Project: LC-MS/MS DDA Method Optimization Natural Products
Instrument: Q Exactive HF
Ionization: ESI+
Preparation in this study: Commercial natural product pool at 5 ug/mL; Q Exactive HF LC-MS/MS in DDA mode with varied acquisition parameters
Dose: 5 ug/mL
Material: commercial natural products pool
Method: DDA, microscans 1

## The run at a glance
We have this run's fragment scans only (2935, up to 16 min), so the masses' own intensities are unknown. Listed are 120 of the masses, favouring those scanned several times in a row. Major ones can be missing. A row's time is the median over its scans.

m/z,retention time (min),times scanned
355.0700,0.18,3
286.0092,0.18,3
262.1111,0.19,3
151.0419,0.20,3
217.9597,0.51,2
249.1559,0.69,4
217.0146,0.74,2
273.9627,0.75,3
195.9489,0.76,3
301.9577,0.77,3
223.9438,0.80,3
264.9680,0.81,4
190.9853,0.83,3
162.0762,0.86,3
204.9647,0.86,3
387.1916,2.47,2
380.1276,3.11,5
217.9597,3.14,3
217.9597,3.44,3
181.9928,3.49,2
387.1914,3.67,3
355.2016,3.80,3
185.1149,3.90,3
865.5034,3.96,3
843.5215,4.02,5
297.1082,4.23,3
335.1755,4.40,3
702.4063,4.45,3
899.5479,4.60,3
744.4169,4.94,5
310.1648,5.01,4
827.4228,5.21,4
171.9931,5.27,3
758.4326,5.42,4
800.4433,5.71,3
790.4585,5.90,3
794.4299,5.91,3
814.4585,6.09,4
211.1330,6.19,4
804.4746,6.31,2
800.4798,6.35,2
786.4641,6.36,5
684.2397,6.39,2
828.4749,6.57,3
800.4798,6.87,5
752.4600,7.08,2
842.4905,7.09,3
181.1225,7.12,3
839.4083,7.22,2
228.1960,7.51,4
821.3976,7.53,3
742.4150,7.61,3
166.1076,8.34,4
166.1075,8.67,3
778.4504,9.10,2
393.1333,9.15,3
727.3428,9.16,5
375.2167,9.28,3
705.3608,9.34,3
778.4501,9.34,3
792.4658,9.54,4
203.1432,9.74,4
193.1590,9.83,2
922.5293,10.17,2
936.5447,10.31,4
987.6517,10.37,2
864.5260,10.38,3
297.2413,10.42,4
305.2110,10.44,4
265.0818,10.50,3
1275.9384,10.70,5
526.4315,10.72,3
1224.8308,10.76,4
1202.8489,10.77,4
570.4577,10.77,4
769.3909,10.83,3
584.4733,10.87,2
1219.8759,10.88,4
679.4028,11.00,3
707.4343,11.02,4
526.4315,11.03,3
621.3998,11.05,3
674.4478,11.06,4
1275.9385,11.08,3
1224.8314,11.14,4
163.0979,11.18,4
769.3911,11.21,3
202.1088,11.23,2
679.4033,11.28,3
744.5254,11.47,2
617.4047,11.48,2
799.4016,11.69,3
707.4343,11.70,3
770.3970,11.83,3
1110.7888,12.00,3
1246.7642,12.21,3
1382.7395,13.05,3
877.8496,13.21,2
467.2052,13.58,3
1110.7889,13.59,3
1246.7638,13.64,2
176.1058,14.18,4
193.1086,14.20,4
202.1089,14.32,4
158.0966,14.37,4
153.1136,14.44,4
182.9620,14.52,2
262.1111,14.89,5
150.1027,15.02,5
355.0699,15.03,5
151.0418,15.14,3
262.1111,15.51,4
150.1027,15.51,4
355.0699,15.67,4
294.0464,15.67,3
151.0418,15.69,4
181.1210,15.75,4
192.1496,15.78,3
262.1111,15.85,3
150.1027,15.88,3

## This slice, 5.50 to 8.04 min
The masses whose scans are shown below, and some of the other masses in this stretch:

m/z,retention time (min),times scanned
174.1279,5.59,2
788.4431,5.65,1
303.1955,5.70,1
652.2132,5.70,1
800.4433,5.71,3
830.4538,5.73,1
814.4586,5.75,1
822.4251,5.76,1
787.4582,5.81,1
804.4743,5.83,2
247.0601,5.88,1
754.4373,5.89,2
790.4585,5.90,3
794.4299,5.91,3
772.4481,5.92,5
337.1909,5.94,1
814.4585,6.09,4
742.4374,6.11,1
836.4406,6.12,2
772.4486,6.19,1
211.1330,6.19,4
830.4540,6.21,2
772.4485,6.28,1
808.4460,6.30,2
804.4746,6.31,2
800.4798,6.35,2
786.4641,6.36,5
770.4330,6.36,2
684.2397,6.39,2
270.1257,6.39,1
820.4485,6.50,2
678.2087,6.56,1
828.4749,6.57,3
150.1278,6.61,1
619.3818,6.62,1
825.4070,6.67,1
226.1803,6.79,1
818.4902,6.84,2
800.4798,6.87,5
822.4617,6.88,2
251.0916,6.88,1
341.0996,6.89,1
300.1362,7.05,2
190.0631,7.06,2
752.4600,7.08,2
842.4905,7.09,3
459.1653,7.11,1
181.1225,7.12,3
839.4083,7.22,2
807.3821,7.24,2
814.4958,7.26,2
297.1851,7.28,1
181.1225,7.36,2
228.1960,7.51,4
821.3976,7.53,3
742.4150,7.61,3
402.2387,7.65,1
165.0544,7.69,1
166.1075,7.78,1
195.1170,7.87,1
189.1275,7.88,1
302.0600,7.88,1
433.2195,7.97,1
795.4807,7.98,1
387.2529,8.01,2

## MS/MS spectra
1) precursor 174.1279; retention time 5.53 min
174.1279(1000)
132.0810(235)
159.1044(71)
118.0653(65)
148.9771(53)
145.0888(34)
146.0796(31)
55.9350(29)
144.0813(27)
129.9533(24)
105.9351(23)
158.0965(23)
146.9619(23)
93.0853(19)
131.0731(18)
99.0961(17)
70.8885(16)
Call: Likely 2,2,4-Trimethyl-1,2-dihydroquinoline, CC1=CC(C)(C)Nc2ccccc21 (C12H15N, [M+H]+). Estimated probability 0.88. Class: Quinolines and derivatives.
Ranked candidates for C12H15N [M+H]+: 2,2,4-Trimethyl-1,2-dihydroquinoline, CC1=CC(C)(C)Nc2ccccc21 (88%) | other (12%)
Peak formulas, by exact mass: 118.0653: C8H8N+ (C4H8 lost) | 132.0810: C9H10N+ (C3H6 lost) | 144.0813: C10H10N+ (C2H6 lost) | 145.0888: C10H11N+• | 158.0965: C11H12N+ (CH4 lost) | 159.1044: C11H13N+• | 174.1279: C12H16N+ precursor

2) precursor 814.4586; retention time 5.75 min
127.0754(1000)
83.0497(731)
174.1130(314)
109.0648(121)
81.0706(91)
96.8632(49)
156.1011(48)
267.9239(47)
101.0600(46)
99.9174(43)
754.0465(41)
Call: [M+H]+ of midecamycin (C41H67NO15); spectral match. CCC(=O)OC1CC(=O)OC(C)CC=CC=CC(O)C(C)CC(CC=O)C(OC2OC(C)C(OC3CC(C)(O)C(OC(=O)CC)C(C)O3)C(N(C)C)C2O)C1OC. Belongs to Organooxygen compounds.
Peak formulas, by exact mass: 81.0706: C6H9+ | 83.0497: C5H7O+ | 109.0648: C7H9O+ | 127.0754: C7H11O2+ | 174.1130: C8H16NO3+

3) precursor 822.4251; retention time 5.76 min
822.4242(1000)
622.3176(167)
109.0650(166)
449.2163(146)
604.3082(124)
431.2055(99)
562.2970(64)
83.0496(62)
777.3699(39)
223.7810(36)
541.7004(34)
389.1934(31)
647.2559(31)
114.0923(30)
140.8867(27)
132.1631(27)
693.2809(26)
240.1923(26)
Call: Tentatively Leucomycin A6, CCC(=O)OC1C(C)OC(OC2C(C)OC(OC3C(CC=O)CC(C)C(O)C=CC=CCC(C)OC(=O)CC(OC(C)=O)C3OC)C(O)C2N(C)C)CC1(C)O or a related isomer (C40H65NO15, [M+Na]+). Estimated probability 0.52. Class: Carboxylic acids and derivatives.
Ranked candidates for C40H65NO15 [M+Na]+: Leucomycin A6, CCC(=O)OC1C(C)OC(OC2C(C)OC(OC3C(CC=O)CC(C)C(O)C=CC=CCC(C)OC(=O)CC(OC(C)=O)C3OC)C(O)C2N(C)C)CC1(C)O (37%) | CCC(=O)OC1(C)CC(OC2C(C)OC(OC3C(CC=O)CC(C)C(O)C=CC=CCC(C)OC(=O)CC(OC(C)=O)C3OC)C(O)C2N(C)C)OC(C)C1O (8%) | other (55%)
Peak formulas, by exact mass: 83.0496: C5H7O+ | 109.0650: C7H9O+ | 114.0923: C6H12NO+ | 389.1934: C20H30NaO6+ | 431.2055: C22H32NaO7+ | 777.3699: C38H58NaO15+ (C2H7N lost) | 822.4242: C40H65NNaO15+ precursor

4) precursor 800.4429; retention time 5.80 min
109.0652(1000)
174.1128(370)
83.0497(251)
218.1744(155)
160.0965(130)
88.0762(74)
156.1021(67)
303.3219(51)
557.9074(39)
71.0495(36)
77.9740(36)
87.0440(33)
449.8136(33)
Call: Appears at about the same time as scan 3, and together they fit one molecule, C40H65NO15, as [M+Na]+ there and [M+H]+ here. So this ion is probably C40H66NO15+.
Ranked candidates for C40H65NO15 [M+H]+: Leucomycin A6, CCC(=O)OC1C(C)OC(OC2C(C)OC(OC3C(CC=O)CC(C)C(O)C=CC=CCC(C)OC(=O)CC(OC(C)=O)C3OC)C(O)C2N(C)C)CC1(C)O (48%) | CCC(=O)OC1CC(=O)OC(C)CC=CC=CC(O)C(C)CC(CC=O)C(OC2OC(C)C(OC3CC(C)(O)C(OC(C)=O)C(C)O3)C(N(C)C)C2O)C1OC (8%) | CCC(=O)OC1(C)CC(OC2C(C)OC(OC3C(CC=O)CC(C)C(O)C=CC=CCC(C)OC(=O)CC(OC(C)=O)C3OC)C(O)C2N(C)C)OC(C)C1O (3%) | other (41%)
Peak formulas, by exact mass: 83.0497: C5H7O+ | 88.0762: C4H10NO+ | 109.0652: C7H9O+ | 156.1021: C8H14NO2+ | 160.0965: C7H14NO3+ | 174.1128: C8H16NO3+ | 218.1744: C11H24NO3+

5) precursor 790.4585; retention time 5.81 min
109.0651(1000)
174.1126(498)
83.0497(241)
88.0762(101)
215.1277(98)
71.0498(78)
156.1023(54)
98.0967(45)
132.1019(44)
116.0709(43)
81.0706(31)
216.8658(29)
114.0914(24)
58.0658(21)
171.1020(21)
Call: Composition C39H68NO15+; not identified further. Estimated probability 0.99. Class: Fatty Acyls.
Peak formulas, by exact mass: 71.0498: C4H7O+ | 83.0497: C5H7O+ | 88.0762: C4H10NO+ | 98.0967: C6H12N+ | 109.0651: C7H9O+ | 116.0709: C5H10NO2+ | 132.1019: C6H14NO2+ | 156.1023: C8H14NO2+ | 174.1126: C8H16NO3+ | 215.1277: C11H19O4+

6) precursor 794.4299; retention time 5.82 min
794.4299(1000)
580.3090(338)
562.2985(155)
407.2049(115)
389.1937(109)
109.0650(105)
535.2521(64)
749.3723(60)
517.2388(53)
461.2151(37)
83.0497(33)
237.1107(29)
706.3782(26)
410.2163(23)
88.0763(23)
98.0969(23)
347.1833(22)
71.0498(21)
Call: Ion C39H65NNaO14+, likely [M+Na]+ of C39H65NO14; structure open. Estimated probability 0.99. Class: Organooxygen compounds.
Ranked candidates for C39H65NO14 [M+Na]+: Leucomycin A5, CCCC(=O)OC1C(C)OC(OC2C(C)OC(OC3C(CC=O)CC(C)C(O)C=CC=CCC(C)OC(=O)CC(O)C3OC)C(O)C2N(C)C)CC1(C)O (47%) | CCCC(=O)OC1(C)CC(OC2C(C)OC(OC3C(CC=O)CC(C)C(O)C=CC=CCC(C)OC(=O)CC(O)C3OC)C(O)C2N(C)C)OC(C)C1O (3%) | COC1C(O)CC(=O)OC(C)CC=CC=CC(O)C(C)CC(CC=O)C1OC1OC(C)C(OC2CC(C)(O)C(OC(=O)C(C)C)C(C)O2)C(N(C)C)C1O (in silico) (3%) | other (47%)
Peak formulas, by exact mass: 71.0498: C4H7O+ | 83.0497: C5H7O+ | 88.0763: C4H10NO+ | 98.0969: C6H12N+ | 109.0650: C7H9O+ | 237.1107: C11H18NaO4+ | 347.1833: C18H28NaO5+ | 389.1937: C20H30NaO6+ | 407.2049: C20H32NaO7+ | 410.2163: C19H33NNaO7+ | 461.2151: C23H34NaO8+ | 535.2521: C26H40NaO10+ | 562.2985: C28H45NNaO9+ | 580.3090: C28H47NNaO10+ | 706.3782: C35H57NNaO12+ (C4H8O2 lost) | 749.3723: C37H58NaO14+ (C2H7N lost) | 794.4299: C39H65NNaO14+ precursor

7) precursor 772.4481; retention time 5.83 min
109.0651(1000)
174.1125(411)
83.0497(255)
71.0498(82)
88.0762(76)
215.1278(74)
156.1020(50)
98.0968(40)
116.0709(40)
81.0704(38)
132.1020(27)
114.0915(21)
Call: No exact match. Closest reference: Turimycin H-5, COC1C(O)CC(=O)OC(C)CC=CC=CC(O)C(C)CC(CC=O)C1OC1OC(C)C(OC2CC(C)(O)C(OC(=O)CC(C)C)C(C)O2)C(N(C)C)C1O ([M+H]+ 786.4634), shifted by -14.0157 (-CH2). So [M+H]+ of C39H65NO14. Suggests one CH2 fewer (demethylated form or lower homolog).
Peak formulas, by exact mass: 71.0498: C4H7O+ | 81.0704: C6H9+ | 83.0497: C5H7O+ | 88.0762: C4H10NO+ | 98.0968: C6H12N+ | 109.0651: C7H9O+ | 114.0915: C6H12NO+ | 116.0709: C5H10NO2+ | 132.1020: C6H14NO2+ | 156.1020: C8H14NO2+ | 174.1125: C8H16NO3+ | 215.1278: C11H19O4+

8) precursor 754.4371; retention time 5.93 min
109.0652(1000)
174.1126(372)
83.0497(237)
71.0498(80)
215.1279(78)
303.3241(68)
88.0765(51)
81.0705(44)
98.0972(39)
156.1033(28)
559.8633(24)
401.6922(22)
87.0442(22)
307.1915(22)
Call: Elutes with scan 6, and the two masses fit one molecule, C39H65NO14, as [M+Na]+ there and [M+H-H2O]+ here. The ion is then C39H64NO13+.
Peak formulas, by exact mass: 71.0498: C4H7O+ | 81.0705: C6H9+ | 83.0497: C5H7O+ | 88.0765: C4H10NO+ | 109.0652: C7H9O+ | 174.1126: C8H16NO3+ | 215.1279: C11H19O4+

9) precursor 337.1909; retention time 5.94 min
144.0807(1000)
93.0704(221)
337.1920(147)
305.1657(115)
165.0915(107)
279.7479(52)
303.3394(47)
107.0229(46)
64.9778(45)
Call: Composition C21H25N2O2+; not identified further. Estimated probability 1.00. Class: Ibogan-type alkaloids.
Peak formulas, by exact mass: 93.0704: C7H9+ | 144.0807: C10H10N+ (C11H15NO2 lost) | 165.0915: C10H13O2+ (C11H12N2 lost) | 305.1657: C20H21N2O+ (CH4O lost) | 337.1920: C21H25N2O2+ precursor

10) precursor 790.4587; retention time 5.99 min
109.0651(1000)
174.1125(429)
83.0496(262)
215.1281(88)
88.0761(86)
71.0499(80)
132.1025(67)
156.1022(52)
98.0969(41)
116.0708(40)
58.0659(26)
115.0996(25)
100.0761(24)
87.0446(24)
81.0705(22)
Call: Composition C39H68NO15+; not identified further. Estimated probability 0.99. Class: Fatty Acyls.
Peak formulas, by exact mass: 71.0499: C4H7O+ | 83.0496: C5H7O+ | 88.0761: C4H10NO+ | 98.0969: C6H12N+ | 109.0651: C7H9O+ | 132.1025: C6H14NO2+ | 156.1022: C8H14NO2+ | 174.1125: C8H16NO3+ | 215.1281: C11H19O4+

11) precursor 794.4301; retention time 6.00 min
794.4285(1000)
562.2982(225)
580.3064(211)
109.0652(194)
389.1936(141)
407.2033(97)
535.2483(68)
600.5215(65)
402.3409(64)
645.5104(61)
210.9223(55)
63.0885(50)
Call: Ion C39H65NNaO14+, likely [M+Na]+ of C39H65NO14; structure open. Estimated probability 0.96. Class: Organooxygen compounds.
Ranked candidates for C39H65NO14 [M+Na]+: Leucomycin A5, CCCC(=O)OC1C(C)OC(OC2C(C)OC(OC3C(CC=O)CC(C)C(O)C=CC=CCC(C)OC(=O)CC(O)C3OC)C(O)C2N(C)C)CC1(C)O (45%) | CCC(=O)OC1C(C)OC(OC2C(C)OC(OC3C(CC=O)CC(C)C(O)C=CC=CCC(C)OC(=O)CC(O)C3OC)C(O)C2N(C)C)CC1(C)OC (7%) | COC1C(O)CC(=O)OC(C)CC=CC=CC(O)C(C)CC(CC=O)C1OC1OC(C)C(OC2CC(C)(O)C(OC(=O)C(C)C)C(C)O2)C(N(C)C)C1O (in silico) (5%) | CCCC(=O)OC1(C)CC(OC2C(C)OC(OC3C(CC=O)CC(C)C(O)C=CC=CCC(C)OC(=O)CC(O)C3OC)C(O)C2N(C)C)OC(C)C1O (3%) | other (40%)
Peak formulas, by exact mass: 109.0652: C7H9O+ | 389.1936: C20H30NaO6+ | 562.2982: C28H45NNaO9+ | 794.4285: C39H65NNaO14+ precursor

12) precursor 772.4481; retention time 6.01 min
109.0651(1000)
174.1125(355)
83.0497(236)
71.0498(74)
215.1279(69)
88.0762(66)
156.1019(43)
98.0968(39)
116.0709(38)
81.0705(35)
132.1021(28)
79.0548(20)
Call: Level 3: related to the [M+H]+ ion of Turimycin H-5, COC1C(O)CC(=O)OC(C)CC=CC=CC(O)C(C)CC(CC=O)C1OC1OC(C)C(OC2CC(C)(O)C(OC(=O)CC(C)C)C(C)O2)C(N(C)C)C1O, with -CH2 (-14.0157 Da). That gives C39H65NO14 ([M+H]+). Suggests one CH2 fewer (demethylated form or lower homolog).
Peak formulas, by exact mass: 71.0498: C4H7O+ | 79.0548: C6H7+ | 81.0705: C6H9+ | 83.0497: C5H7O+ | 88.0762: C4H10NO+ | 98.0968: C6H12N+ | 109.0651: C7H9O+ | 116.0709: C5H10NO2+ | 132.1021: C6H14NO2+ | 156.1019: C8H14NO2+ | 174.1125: C8H16NO3+ | 215.1279: C11H19O4+

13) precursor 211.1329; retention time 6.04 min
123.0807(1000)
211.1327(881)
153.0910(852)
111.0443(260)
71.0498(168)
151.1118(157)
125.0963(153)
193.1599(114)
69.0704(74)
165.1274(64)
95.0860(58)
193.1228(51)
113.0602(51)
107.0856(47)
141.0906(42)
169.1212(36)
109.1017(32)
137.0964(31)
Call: Composition C12H19O3+; not identified further. Estimated probability 1.00.
Peak formulas, by exact mass: 69.0704: C5H9+ (C7H10O3 lost) | 71.0498: C4H7O+ (C8H12O2 lost) | 95.0860: C7H11+ (C5H8O3 lost) | 107.0856: C8H11+ (C4H8O3 lost) | 111.0443: C6H7O2+ (C6H12O lost) | 113.0602: C6H9O2+ (C6H10O lost) | 123.0807: C8H11O+ (C4H8O2 lost) | 125.0963: C8H13O+ (C4H6O2 lost) | 141.0906: C8H13O2+ (C4H6O lost) | 151.1118: C10H15O+ (C2H4O2 lost) | 153.0910: C9H13O2+ (C3H6O lost) | 165.1274: C11H17O+ (CH2O2 lost) | 193.1228: C12H17O2+ (H2O lost) | 211.1327: C12H19O3+ precursor

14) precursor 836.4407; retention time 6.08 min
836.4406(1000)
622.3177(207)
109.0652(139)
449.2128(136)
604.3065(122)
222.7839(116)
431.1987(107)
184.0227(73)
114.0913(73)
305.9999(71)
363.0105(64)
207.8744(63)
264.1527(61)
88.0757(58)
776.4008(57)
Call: Ion C41H67NNaO15+, likely [M+Na]+ of C41H67NO15; structure open. Estimated probability 1.00. Class: Carboxylic acids and derivatives.
Ranked candidates for C41H67NO15 [M+Na]+: Leucomycin V, 3-acetate 4B-butanoate, CCCC(=O)OC1C(C)OC(OC2C(C)OC(OC3C(CC=O)CC(C)C(O)C=CC=CCC(C)OC(=O)CC(OC(C)=O)C3OC)C(O)C2N(C)C)CC1(C)O (13%) | CCCC(=O)OC1C(C)OC(OC2C(C)OC(OC3C(CC=O)CC(C)C(OC(C)=O)C=CC=CCC(C)OC(=O)CC(O)C3OC)C(O)C2N(C)C)CC1(C)O (12%) | CCC(=O)OC1C(C)OC(OC2C(C)OC(OC3C(CC=O)CC(C)C(O)C=CC=CCC(C)OC(=O)CC(OC(C)=O)C3OC)C(O)C2N(C)C)CC1(C)OC (7%) | COC1C(OC(C)=O)CC(=O)OC(C)CC=CC=CC(O)C(C)CC(CC=O)C1OC1OC(C)C(OC2CC(C)(O)C(OC(=O)C(C)C)C(C)O2)C(N(C)C)C1O (in silico) (7%) | CCCC(=O)OC1(C)CC(OC2C(C)OC(OC3C(CC=O)CC(C)C(O)C=CC=CCC(C)OC(=O)CC(OC(C)=O)C3OC)C(O)C2N(C)C)OC(C)C1O (7%) | other (54%)
Peak formulas, by exact mass: 88.0757: C4H10NO+ | 109.0652: C7H9O+ | 114.0913: C6H12NO+ | 184.0227: C5H7NNaO5+ | 449.2128: C31H29O3+ | 836.4406: C41H67NNaO15+ precursor

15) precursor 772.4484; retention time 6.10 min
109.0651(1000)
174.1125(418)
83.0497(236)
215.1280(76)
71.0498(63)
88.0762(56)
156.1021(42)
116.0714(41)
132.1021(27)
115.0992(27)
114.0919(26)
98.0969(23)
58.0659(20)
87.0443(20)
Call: Level 3: related to the [M+H]+ ion of Turimycin H-5, COC1C(O)CC(=O)OC(C)CC=CC=CC(O)C(C)CC(CC=O)C1OC1OC(C)C(OC2CC(C)(O)C(OC(=O)CC(C)C)C(C)O2)C(N(C)C)C1O, with -CH2 (-14.0157 Da). So [M+H]+ of C39H65NO14. Likely change: one CH2 fewer (demethylated form or lower homolog).
Peak formulas, by exact mass: 58.0659: C3H8N+ | 71.0498: C4H7O+ | 83.0497: C5H7O+ | 87.0443: C4H7O2+ | 88.0762: C4H10NO+ | 98.0969: C6H12N+ | 109.0651: C7H9O+ | 114.0919: C6H12NO+ | 116.0714: C5H10NO2+ | 132.1021: C6H14NO2+ | 156.1021: C8H14NO2+ | 174.1125: C8H16NO3+ | 215.1280: C11H19O4+

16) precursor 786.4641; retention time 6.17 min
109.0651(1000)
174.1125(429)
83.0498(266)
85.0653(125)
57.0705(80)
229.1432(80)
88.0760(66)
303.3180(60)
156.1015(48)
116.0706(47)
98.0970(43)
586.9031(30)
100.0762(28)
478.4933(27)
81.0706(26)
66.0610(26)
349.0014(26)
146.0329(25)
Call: Level 2: Turimycin H-5 | C40H67NO14 | [M+H]+ | COC1C(O)CC(=O)OC(C)CC=CC=CC(O)C(C)CC(CC=O)C1OC1OC(C)C(OC2CC(C)(O)C(OC(=O)CC(C)C)C(C)O2)C(N(C)C)C1O. Compound class: Organic oxygen compounds > Organooxygen compounds.
Peak formulas, by exact mass: 57.0705: C4H9+ (*CC(C)C) | 81.0706: C6H9+ | 83.0498: C5H7O+ | 85.0653: C5H9O+ (*C(=O)CC(C)C) | 88.0760: C4H10NO+ | 98.0970: C6H12N+ | 100.0762: C5H10NO+ | 109.0651: C7H9O+ | 116.0706: C5H10NO2+ | 156.1015: C8H14NO2+ | 174.1125: C8H16NO3+ | 229.1432: C12H21O4+ (*C1CC(C)(O)C(OC(=O)CC(C)C)C(C)O1)

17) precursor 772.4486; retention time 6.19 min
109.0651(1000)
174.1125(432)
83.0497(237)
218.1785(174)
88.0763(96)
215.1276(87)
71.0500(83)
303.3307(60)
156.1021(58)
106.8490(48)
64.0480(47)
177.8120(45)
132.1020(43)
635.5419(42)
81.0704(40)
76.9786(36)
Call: Ion C39H66NO14+, likely [M+H]+ of C39H65NO14; structure open. Estimated probability 0.96. Class: Organooxygen compounds.
Ranked candidates for C39H65NO14 [M+H]+: Leucomycin A5, CCCC(=O)OC1C(C)OC(OC2C(C)OC(OC3C(CC=O)CC(C)C(O)C=CC=CCC(C)OC(=O)CC(O)C3OC)C(O)C2N(C)C)CC1(C)O (45%) | COC1C(O)CC(=O)OC(C)CC=CC=CC(O)C(C)CC(CC=O)C1OC1OC(C)C(OC2CC(C)(O)C(OC(=O)C(C)C)C(C)O2)C(N(C)C)C1O (in silico) (4%) | other (51%)
Peak formulas, by exact mass: 71.0500: C4H7O+ | 81.0704: C6H9+ | 83.0497: C5H7O+ | 88.0763: C4H10NO+ | 109.0651: C7H9O+ | 132.1020: C6H14NO2+ | 156.1021: C8H14NO2+ | 174.1125: C8H16NO3+ | 215.1276: C11H19O4+

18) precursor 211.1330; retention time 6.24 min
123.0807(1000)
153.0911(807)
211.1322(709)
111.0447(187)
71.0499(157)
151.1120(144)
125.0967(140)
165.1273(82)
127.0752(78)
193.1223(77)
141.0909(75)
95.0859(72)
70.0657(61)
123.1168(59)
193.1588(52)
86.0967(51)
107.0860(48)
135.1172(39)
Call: Composition C12H19O3+; not identified further. Estimated probability 1.00.
Peak formulas, by exact mass: 71.0499: C4H7O+ (C8H12O2 lost) | 95.0859: C7H11+ (C5H8O3 lost) | 107.0860: C8H11+ (C4H8O3 lost) | 111.0447: C6H7O2+ (C6H12O lost) | 123.0807: C8H11O+ (C4H8O2 lost) | 123.1168: C9H15+ (C3H4O3 lost) | 125.0967: C8H13O+ (C4H6O2 lost) | 127.0752: C7H11O2+ (C5H8O lost) | 141.0909: C8H13O2+ (C4H6O lost) | 151.1120: C10H15O+ (C2H4O2 lost) | 153.0911: C9H13O2+ (C3H6O lost) | 165.1273: C11H17O+ (CH2O2 lost) | 193.1223: C12H17O2+ (H2O lost) | 211.1322: C12H19O3+ precursor

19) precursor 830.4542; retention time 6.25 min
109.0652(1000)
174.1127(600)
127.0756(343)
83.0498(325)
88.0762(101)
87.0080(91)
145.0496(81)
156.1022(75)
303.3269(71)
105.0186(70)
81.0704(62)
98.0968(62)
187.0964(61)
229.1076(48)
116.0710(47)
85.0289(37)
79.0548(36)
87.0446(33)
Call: Composition C41H68NO16+; not identified further. Estimated probability 1.00.
Peak formulas, by exact mass: 81.0704: C6H9+ | 83.0498: C5H7O+ | 87.0080: C3H3O3+ | 88.0762: C4H10NO+ | 98.0968: C6H12N+ | 105.0186: C3H5O4+ | 109.0652: C7H9O+ | 116.0710: C5H10NO2+ | 127.0756: C7H11O2+ | 145.0496: C6H9O4+ | 156.1022: C8H14NO2+ | 174.1127: C8H16NO3+ | 187.0964: C9H15O4+ | 229.1076: C11H17O5+

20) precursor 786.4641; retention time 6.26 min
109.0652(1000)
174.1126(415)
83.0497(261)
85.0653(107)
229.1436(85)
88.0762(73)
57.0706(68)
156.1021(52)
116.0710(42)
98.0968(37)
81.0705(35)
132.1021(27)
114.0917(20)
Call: [M+H]+ of Turimycin H-5 (C40H67NO14); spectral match. COC1C(O)CC(=O)OC(C)CC=CC=CC(O)C(C)CC(CC=O)C1OC1OC(C)C(OC2CC(C)(O)C(OC(=O)CC(C)C)C(C)O2)C(N(C)C)C1O. Compound class: Organooxygen compounds.
Peak formulas, by exact mass: 57.0706: C4H9+ (*CC(C)C) | 81.0705: C6H9+ | 83.0497: C5H7O+ | 85.0653: C5H9O+ (*C(=O)CC(C)C) | 88.0762: C4H10NO+ | 98.0968: C6H12N+ | 109.0652: C7H9O+ | 114.0917: C6H12NO+ | 116.0710: C5H10NO2+ | 132.1021: C6H14NO2+ | 156.1021: C8H14NO2+ | 174.1126: C8H16NO3+ | 229.1436: C12H21O4+ (*C1CC(C)(O)C(OC(=O)CC(C)C)C(C)O1)

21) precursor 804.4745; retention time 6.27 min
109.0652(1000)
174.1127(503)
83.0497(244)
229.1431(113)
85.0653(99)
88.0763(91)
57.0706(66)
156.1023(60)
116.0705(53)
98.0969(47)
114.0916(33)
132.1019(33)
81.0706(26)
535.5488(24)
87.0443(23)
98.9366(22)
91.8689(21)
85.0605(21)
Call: Composition C40H70NO15+; not identified further. Estimated probability 0.99.
Peak formulas, by exact mass: 57.0706: C4H9+ | 83.0497: C5H7O+ | 85.0653: C5H9O+ | 88.0763: C4H10NO+ | 98.0969: C6H12N+ | 109.0652: C7H9O+ | 116.0705: C5H10NO2+ | 156.1023: C8H14NO2+ | 174.1127: C8H16NO3+ | 229.1431: C12H21O4+

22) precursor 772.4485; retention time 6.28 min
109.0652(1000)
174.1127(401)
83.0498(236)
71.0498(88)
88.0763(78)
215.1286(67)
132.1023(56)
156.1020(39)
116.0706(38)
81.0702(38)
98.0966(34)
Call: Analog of Turimycin H-5 (COC1C(O)CC(=O)OC(C)CC=CC=CC(O)C(C)CC(CC=O)C1OC1OC(C)C(OC2CC(C)(O)C(OC(=O)CC(C)C)C(C)O2)C(N(C)C)C1O); mass difference -14.0157, -CH2. Formula C39H65NO14, [M+H]+. Reads as one CH2 fewer (demethylated form or lower homolog).
Peak formulas, by exact mass: 71.0498: C4H7O+ | 81.0702: C6H9+ | 83.0498: C5H7O+ | 88.0763: C4H10NO+ | 98.0966: C6H12N+ | 109.0652: C7H9O+ | 116.0706: C5H10NO2+ | 132.1023: C6H14NO2+ | 156.1020: C8H14NO2+ | 174.1127: C8H16NO3+ | 215.1286: C11H19O4+

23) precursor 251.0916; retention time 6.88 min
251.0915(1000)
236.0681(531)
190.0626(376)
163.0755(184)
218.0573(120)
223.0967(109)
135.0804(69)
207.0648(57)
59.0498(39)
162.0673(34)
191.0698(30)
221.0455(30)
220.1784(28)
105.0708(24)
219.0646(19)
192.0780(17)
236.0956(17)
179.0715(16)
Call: Composition C13H15O5+; not identified further. Estimated probability 1.00.
Peak formulas, by exact mass: 59.0498: C3H7O+ (C10H8O4 lost) | 105.0708: C8H9+ (C5H6O5 lost) | 135.0804: C9H11O+ (C4H4O4 lost) | 163.0755: C10H11O2+ (C3H4O3 lost) | 190.0626: C11H10O3+• | 191.0698: C11H11O3+ (C2H4O2 lost) | 207.0648: C11H11O4+ (C2H4O lost) | 218.0573: C12H10O4+• | 221.0455: C11H9O5+ (C2H6 lost) | 223.0967: C12H15O4+ (CO lost) | 236.0681: C12H12O5+• | 251.0915: C13H15O5+ precursor

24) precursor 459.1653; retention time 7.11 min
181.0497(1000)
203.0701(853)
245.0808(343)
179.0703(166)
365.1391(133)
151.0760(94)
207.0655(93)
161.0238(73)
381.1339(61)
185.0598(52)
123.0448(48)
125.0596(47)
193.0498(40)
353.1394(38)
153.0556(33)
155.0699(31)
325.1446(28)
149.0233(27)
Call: Ion formula probably C24H27O9+. Estimated probability 0.86.
Peak formulas, by exact mass: 123.0448: C7H7O2+ | 125.0596: C7H9O2+ | 151.0760: C9H11O2+ | 161.0238: C9H5O3+ | 179.0703: C10H11O3+ | 181.0497: C9H9O4+ | 185.0598: C12H9O2+ | 193.0498: C10H9O4+ | 203.0701: C12H11O3+ | 207.0655: C11H11O4+ | 245.0808: C14H13O4+ | 365.1391: C22H21O5+ (C2H6O4 lost) | 381.1339: C22H21O6+ (C2H6O3 lost)

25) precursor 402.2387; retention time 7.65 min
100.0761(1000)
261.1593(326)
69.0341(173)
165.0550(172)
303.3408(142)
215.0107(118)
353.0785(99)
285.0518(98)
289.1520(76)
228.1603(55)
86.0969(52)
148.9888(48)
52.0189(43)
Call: Low-mass fragments fit 100.0761 C5H10NO+, 86.0969 C5H12N+. No formula scored well. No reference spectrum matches.

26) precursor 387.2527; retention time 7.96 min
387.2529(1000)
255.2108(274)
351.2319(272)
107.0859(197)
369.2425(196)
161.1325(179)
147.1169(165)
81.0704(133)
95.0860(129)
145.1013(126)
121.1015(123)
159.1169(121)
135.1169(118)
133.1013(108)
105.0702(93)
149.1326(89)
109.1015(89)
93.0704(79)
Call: [M+H]+ of Bufalin (C24H34O4); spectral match. CC12CCC(O)CC1CCC1C2CCC2(C)C(c3ccc(=O)oc3)CCC12O. Belongs to Lipids and lipid-like molecules / Steroids and steroid derivatives.
Peak formulas, by exact mass: 81.0704: C6H9+ | 93.0704: C7H9+ | 95.0860: C7H11+ | 105.0702: C8H9+ | 107.0859: C8H11+ | 109.1015: C8H13+ | 121.1015: C9H13+ | 133.1013: C10H13+ | 135.1169: C10H15+ | 145.1013: C11H13+ | 147.1169: C11H15+ | 149.1326: C11H17+ | 159.1169: C12H15+ | 161.1325: C12H17+ | 255.2108: C19H27+ (C5H8O4 lost) | 351.2319: C24H31O2+ (2 H2O lost) | 369.2425: C24H33O3+ (H2O lost) | 387.2529: C24H35O4+ precursor

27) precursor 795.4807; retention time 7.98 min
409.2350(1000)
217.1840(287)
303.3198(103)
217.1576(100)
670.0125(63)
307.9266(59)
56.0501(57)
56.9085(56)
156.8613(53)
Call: Comes out with scan 26, and the two masses fit one molecule, C24H34O4, as [M+H]+ there and [2M+Na]+ here. Tentatively Bufalin, CC12CCC(O)CC1CCC1C2CCC2(C)C(c3ccc(=O)oc3)CCC12O (C24H34O4, [2M+Na]+). Estimated probability 0.66. Class: Steroids and steroid derivatives. This ion alone may not settle the call.
Peak formulas, by exact mass: 409.2350: C24H34NaO4+

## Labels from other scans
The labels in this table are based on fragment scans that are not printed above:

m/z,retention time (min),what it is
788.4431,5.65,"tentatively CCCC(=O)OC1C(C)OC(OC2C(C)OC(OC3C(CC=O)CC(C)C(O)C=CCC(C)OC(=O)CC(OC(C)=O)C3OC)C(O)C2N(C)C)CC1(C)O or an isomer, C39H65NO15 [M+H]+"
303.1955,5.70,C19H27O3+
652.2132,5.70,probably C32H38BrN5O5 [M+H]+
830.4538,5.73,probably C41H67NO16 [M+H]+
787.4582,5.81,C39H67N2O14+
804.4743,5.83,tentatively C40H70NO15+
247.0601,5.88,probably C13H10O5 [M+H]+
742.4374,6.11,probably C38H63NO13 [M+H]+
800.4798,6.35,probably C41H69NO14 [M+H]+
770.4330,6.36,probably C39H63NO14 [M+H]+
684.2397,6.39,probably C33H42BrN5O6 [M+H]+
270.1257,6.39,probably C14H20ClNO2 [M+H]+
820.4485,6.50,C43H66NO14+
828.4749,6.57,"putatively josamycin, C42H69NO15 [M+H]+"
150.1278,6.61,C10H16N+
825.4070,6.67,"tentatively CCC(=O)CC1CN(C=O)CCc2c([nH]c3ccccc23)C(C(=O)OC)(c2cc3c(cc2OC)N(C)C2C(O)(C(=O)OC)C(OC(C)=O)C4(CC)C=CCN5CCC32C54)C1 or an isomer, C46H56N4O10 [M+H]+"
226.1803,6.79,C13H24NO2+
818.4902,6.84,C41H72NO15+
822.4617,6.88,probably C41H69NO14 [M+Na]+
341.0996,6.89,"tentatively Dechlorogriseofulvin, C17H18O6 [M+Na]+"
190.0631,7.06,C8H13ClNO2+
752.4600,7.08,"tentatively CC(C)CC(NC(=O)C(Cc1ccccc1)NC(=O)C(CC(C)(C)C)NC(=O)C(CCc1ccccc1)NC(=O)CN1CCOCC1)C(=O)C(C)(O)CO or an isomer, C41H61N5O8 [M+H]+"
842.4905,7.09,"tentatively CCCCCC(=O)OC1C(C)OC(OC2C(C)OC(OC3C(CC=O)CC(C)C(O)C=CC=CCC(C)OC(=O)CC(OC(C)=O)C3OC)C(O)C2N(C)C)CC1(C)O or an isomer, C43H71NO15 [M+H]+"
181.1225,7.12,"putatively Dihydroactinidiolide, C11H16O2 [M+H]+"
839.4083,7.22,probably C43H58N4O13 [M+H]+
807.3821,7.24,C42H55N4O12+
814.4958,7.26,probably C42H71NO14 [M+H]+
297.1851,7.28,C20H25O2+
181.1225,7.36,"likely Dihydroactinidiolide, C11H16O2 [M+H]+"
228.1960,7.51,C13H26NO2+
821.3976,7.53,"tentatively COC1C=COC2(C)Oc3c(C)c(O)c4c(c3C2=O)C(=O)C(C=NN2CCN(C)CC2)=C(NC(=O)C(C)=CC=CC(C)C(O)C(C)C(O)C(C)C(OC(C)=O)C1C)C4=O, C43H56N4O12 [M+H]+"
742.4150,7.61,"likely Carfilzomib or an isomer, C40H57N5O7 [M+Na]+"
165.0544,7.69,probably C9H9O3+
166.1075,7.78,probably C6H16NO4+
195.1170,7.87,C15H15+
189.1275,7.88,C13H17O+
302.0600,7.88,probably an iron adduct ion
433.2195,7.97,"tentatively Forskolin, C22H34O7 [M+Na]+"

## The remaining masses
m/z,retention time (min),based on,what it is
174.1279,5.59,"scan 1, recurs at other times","likely 2,2,4-Trimethyl-1,2-dihydroquinoline, C12H15N [M+H]+, usually a lab contaminant (perhaps background, or a peak's tail)"
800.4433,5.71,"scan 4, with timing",probably [M+H]+ of the molecule that gives 822.4251 (tentatively Leucomycin A6 or an isomer)
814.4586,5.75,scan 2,"putatively midecamycin, C41H67NO15 [M+H]+"
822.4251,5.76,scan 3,"tentatively Leucomycin A6 or an isomer, C40H65NO15 [M+Na]+"
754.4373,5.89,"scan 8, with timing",probably [M+H-H2O]+ of the molecule that gives 794.4299 (C39H65NO14)
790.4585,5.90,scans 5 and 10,C39H68NO15+
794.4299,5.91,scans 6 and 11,probably C39H65NO14 [M+Na]+
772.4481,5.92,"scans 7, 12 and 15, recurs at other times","probably C39H65NO14 [M+H]+ (perhaps background, or a peak's tail)"
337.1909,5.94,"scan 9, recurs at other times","C21H25N2O2+ (perhaps background, or a peak's tail)"
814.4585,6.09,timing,probably [M+H]+ of the molecule that gives 836.4406 (C41H67NO15)
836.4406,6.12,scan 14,probably C41H67NO15 [M+Na]+
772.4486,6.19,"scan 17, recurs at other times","probably C39H65NO14 [M+H]+ (perhaps background, or a peak's tail)"
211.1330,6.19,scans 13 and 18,C12H19O3+
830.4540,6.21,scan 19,C41H68NO16+
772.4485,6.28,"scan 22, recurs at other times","probably C39H65NO14 [M+H]+ (perhaps background, or a peak's tail)"
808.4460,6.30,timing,probably [M+Na]+ of the molecule that gives 786.4641 (putatively Turimycin H-5)
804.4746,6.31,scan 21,C40H70NO15+
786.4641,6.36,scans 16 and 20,"putatively Turimycin H-5, C40H67NO14 [M+H]+"
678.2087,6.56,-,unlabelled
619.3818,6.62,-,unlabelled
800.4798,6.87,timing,probably [M+H]+ of the molecule that gives 822.4617 (C41H69NO14)
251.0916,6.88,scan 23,C13H15O5+
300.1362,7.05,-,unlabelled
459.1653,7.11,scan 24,tentatively C24H27O9+
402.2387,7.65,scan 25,unlabelled
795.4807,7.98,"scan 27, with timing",probably [2M+Na]+ of the molecule that gives 387.2529 (putatively Bufalin)
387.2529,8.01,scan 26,"putatively Bufalin, C24H34O4 [M+H]+"

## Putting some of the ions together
- At 5.76 min, 2 masses probably come from one molecule, tentatively Leucomycin A6 or an isomer (C40H65NO15): 822.4251 [M+Na]+ and 800.4433 [M+H]+.
- At 5.91 min, 2 masses probably come from one molecule, C39H65NO14: 794.4299 [M+Na]+ and 754.4373 [M+H-H2O]+.
- At 6.12 min, 2 masses probably come from one molecule, C41H67NO15: 836.4406 [M+Na]+ and 814.4585 [M+H]+.
- At 6.36 min, 2 masses probably come from one molecule, putatively Turimycin H-5 (C40H67NO14): 786.4641 [M+H]+ and 808.4460 [M+Na]+.
- At 6.88 min, 2 masses probably come from one molecule, C41H69NO14: 822.4617 [M+Na]+ and 800.4798 [M+H]+.
- At 8.01 min, 2 masses probably come from one molecule, putatively Bufalin (C24H34O4): 387.2529 [M+H]+ and 795.4807 [2M+Na]+.